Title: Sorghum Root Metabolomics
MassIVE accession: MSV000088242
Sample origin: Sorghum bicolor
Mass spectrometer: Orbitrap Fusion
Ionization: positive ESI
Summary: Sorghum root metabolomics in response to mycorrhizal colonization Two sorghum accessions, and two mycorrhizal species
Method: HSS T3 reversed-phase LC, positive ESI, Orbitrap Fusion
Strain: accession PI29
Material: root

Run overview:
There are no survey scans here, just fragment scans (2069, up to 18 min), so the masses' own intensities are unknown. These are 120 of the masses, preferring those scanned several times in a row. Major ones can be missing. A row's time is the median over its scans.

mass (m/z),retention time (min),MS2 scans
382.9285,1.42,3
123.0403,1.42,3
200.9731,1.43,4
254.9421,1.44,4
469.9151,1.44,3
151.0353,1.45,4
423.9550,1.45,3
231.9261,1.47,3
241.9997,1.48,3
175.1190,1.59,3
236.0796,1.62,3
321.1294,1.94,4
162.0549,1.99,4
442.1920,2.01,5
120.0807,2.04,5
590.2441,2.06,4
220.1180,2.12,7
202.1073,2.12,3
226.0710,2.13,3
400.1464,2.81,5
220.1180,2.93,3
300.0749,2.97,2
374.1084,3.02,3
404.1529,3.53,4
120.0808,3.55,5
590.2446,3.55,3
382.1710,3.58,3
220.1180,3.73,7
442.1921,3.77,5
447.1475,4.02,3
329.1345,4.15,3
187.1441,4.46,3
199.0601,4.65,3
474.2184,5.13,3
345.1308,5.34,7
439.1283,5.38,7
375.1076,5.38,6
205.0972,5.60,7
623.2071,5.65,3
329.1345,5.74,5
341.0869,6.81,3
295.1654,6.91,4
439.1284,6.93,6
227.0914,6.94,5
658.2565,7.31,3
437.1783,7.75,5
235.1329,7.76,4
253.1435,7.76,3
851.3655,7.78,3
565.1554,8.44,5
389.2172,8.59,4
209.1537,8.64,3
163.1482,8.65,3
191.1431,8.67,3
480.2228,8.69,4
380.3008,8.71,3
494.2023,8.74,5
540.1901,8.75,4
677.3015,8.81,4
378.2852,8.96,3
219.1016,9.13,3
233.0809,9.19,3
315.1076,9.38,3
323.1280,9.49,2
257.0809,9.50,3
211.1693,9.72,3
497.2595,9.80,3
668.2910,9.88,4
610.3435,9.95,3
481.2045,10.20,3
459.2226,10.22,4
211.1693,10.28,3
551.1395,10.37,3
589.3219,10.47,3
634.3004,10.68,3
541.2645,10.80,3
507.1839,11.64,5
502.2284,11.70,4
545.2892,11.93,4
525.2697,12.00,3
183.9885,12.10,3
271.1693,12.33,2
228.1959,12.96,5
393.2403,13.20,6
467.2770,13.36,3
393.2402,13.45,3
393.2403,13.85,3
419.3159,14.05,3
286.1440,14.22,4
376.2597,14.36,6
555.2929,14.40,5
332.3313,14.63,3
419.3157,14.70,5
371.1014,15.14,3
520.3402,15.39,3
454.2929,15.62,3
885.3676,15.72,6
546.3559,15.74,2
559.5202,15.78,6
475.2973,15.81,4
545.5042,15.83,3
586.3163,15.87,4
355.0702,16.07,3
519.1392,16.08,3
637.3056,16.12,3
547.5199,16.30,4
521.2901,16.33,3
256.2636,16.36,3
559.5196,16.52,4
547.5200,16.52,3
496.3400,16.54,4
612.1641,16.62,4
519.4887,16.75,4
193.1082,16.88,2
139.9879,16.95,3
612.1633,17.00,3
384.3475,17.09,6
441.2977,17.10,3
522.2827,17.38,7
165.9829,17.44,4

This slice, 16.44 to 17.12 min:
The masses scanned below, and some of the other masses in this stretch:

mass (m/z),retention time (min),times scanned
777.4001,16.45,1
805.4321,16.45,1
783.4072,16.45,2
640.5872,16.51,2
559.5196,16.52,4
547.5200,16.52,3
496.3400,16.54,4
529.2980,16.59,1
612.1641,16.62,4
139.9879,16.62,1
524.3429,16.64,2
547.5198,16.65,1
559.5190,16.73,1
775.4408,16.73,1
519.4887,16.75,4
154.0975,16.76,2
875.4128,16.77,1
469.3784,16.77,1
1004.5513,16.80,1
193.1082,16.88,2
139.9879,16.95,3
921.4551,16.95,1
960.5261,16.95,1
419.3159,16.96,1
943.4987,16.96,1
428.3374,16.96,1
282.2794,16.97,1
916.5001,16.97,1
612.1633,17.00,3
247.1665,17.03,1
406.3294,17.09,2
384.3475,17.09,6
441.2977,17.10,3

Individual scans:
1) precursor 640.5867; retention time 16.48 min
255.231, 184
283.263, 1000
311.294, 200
Tentative composition C39H78NO5+.
Assigned peaks:
  311.294: C20H39O2+
  283.263: C18H35O2+
  255.231: C16H31O2+

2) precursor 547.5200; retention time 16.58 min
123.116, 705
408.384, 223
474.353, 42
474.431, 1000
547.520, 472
Ion C35H67N2O2+, likely [M+H]+ of C35H66N2O2; structure open.
Assigned peaks:
  547.520: C35H67N2O2+ (precursor)
  474.431: C31H56NO2+
  123.116: C9H15+
Chance of each structure for C35H66N2O2 [M+H]+:
  CCCCCCCCCCCCCCCCCCCCCCC1CC(=O)N(C2CC(C)(C)NC(C)(C)C2)C1=O (in silico) (0.18)
  CCCCCCCCCCCCCCCCC(C)C(C)CC1C(=O)N(C2CC(C)(C)NC(C)(C)C2)C(=O)C1C (0.05)
  CCCCCCCCCCCCCCCCCCC(C)CC1C(=O)N(C2CC(C)(C)NC(C)(C)C2)C(=O)C1C (0.04)
  not listed (0.73)

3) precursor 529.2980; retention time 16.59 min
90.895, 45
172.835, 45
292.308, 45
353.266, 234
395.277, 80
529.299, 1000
Ion C25H46NaO10+, likely [M+Na]+ of C25H46O10; structure open. This scan alone may not settle the call.
Assigned peaks:
  529.299: C25H46NaO10+ (precursor)
  395.277: C21H40NaO5+
  353.266: C19H38NaO4+

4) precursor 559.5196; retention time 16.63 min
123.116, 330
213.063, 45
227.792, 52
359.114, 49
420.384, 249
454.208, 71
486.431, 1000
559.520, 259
Tentative composition C34H68N2NaO2+. This ion alone may not settle the call.

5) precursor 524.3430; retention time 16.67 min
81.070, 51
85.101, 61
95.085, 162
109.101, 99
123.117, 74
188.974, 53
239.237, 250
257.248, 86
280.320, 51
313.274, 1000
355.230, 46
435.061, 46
Appears at about the same time as scan 3, and the two masses fit one molecule, C25H46O10, as [M+Na]+ there and [M+NH4]+ here. So this ion is probably C25H50NO10+.
Assigned peaks:
  313.274: C19H37O3+
  257.248: C16H33O2+
  239.237: C16H31O+
  123.117: C9H15+
  109.101: C8H13+
  95.085: C7H11+
  85.101: C6H13+
  81.070: C6H9+
Chance of each structure for C25H46O10 [M+NH4]+:
  CCCCCCCCCCCCCCCC(=O)OCC(O)COC1OC(C(=O)O)C(O)C(O)C1O (in silico) (0.15)
  CCCCCCCCCCCCCCCC(=O)OCC(CO)OC1OC(C(=O)O)C(O)C(O)C1O (in silico) (0.05)
  not listed (0.80)

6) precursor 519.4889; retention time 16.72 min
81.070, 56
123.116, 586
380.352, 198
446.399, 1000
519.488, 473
Tentative composition C33H63N2O2+.
Assigned peaks:
  519.488: C33H63N2O2+ (precursor)
  446.399: C29H52NO2+
  380.352: C24H46NO2+
  123.116: C9H15+
  81.070: C6H9+

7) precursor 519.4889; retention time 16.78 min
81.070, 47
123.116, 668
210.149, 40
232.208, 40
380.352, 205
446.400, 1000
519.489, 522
Ion C33H63N2O2+, likely [M+H]+ of C33H62N2O2; structure open.

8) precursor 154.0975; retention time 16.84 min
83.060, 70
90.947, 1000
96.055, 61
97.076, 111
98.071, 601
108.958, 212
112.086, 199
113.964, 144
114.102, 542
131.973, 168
Tentative composition C7H12N3O+. Some main peaks are unassigned, so the spectrum may be mixed.

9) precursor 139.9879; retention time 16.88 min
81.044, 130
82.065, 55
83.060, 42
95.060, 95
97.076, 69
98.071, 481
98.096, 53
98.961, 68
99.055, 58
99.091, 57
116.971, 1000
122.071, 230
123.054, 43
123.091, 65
Formula: undetermined. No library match.

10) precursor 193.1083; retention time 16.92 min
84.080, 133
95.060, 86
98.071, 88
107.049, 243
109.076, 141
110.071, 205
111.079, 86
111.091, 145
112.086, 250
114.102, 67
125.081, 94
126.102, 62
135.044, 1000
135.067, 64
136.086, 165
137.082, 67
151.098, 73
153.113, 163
Small ions: 153.113 C7H13N4+, 136.086 C7H10N3+, 126.102 C6H12N3+, 114.102 C5H12N3+, 112.086 C5H10N3+, 111.091 C6H11N2+, 110.071 C5H8N3+, 109.076 C6H9N2+, 98.071 C4H8N3+, 95.060 C5H7N2+, 84.080 C5H10N+. Formula: undetermined. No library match.

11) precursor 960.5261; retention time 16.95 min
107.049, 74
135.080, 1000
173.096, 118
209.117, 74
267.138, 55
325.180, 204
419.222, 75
Small ions: 135.080 C9H11O+, 107.049 C7H7O+. Formula: undetermined. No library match.

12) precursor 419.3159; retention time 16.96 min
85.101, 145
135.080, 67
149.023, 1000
The ion is C26H43O4+.
Assigned peaks:
  149.023: C8H5O3+
  135.080: C9H11O+
  85.101: C6H13+

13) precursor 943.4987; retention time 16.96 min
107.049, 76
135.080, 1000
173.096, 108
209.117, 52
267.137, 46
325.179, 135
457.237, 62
Small ions: 135.080 C9H11O+, 107.049 C7H7O+. Formula: undetermined. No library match.

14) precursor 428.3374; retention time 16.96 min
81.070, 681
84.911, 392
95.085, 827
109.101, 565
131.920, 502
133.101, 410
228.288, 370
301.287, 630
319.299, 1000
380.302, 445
Tentative composition C24H46NO5+.
Assigned peaks:
  319.299: C22H39O+
  301.287: C22H37+
  133.101: C10H13+
  109.101: C8H13+
  95.085: C7H11+
  81.070: C6H9+

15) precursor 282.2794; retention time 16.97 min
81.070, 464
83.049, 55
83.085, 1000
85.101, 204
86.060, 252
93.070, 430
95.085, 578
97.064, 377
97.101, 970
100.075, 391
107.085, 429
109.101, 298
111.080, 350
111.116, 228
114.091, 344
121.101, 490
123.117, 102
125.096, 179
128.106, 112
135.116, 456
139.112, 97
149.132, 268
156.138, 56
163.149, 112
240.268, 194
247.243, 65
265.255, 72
A weak lead: FA 18:1 amide, C18H35NO, [M+H]+.
Assigned peaks:
  240.268: C16H34N+
  156.138: C9H18NO+
  149.132: C11H17+
  139.112: C9H15O+
  135.116: C10H15+
  128.106: C7H14NO+
  125.096: C8H13O+
  123.117: C9H15+
  121.101: C9H13+
  114.091: C6H12NO+
  111.116: C8H15+
  111.080: C7H11O+
  109.101: C8H13+
  107.085: C8H11+
  100.075: C5H10NO+
  97.101: C7H13+
  97.064: C6H9O+
  95.085: C7H11+
  93.070: C7H9+
  86.060: C4H8NO+
  85.101: C6H13+
  83.085: C6H11+
  83.049: C5H7O+
  81.070: C6H9+

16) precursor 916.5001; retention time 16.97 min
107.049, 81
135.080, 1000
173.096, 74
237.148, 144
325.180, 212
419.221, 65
Small ions: 135.080 C9H11O+, 107.049 C7H7O+. Formula: undetermined. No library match.

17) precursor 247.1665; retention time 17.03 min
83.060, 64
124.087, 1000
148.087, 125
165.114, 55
Tentative composition C12H19N6+.
Assigned peaks:
  165.114: C8H13N4+
  148.087: C8H10N3+
  124.087: C6H10N3+
  83.060: C4H7N2+

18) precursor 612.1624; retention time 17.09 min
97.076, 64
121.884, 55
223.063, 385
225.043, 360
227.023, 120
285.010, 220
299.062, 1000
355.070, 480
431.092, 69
Reads as siloxane background ion.

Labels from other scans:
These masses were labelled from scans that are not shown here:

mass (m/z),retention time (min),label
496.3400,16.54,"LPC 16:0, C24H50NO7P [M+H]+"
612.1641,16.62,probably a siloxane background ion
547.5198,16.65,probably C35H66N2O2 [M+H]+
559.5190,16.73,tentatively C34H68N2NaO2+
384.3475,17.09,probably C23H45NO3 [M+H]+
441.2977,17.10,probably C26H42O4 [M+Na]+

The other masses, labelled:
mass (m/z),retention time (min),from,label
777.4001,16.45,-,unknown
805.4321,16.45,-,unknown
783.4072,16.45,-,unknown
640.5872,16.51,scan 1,tentatively C39H78NO5+
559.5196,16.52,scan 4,tentatively C34H68N2NaO2+
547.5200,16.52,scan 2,probably C35H66N2O2 [M+H]+
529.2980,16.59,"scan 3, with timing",probably [M+Na]+ of the molecule that gives 524.3429 (C25H46O10)
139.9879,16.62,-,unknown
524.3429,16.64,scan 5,probably C25H46O10 [M+NH4]+
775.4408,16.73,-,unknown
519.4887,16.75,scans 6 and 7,probably C33H62N2O2 [M+H]+
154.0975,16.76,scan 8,tentatively C7H12N3O+ (the spectrum may be mixed)
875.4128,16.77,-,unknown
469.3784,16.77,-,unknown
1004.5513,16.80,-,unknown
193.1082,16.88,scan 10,unknown
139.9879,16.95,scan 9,unknown
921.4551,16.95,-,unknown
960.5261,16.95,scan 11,unknown
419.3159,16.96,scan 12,C26H43O4+
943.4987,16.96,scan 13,unknown
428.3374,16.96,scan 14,tentatively C24H46NO5+
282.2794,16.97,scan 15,"tentatively FA 18:1 amide, C18H35NO [M+H]+, usually a lab contaminant"
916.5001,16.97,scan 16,unknown
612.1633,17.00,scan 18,probably a siloxane background ion
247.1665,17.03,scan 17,tentatively C12H19N6+
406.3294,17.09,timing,probably [M+Na]+ of the molecule that gives 384.3475 (C23H45NO3)

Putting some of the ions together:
- At 16.64 min, 2 masses probably come from one molecule, C25H46O10: 524.3429 [M+NH4]+ and 529.2980 [M+Na]+.
- At 17.09 min, 2 masses probably come from one molecule, C23H45NO3: 384.3475 [M+H]+ and 406.3294 [M+Na]+.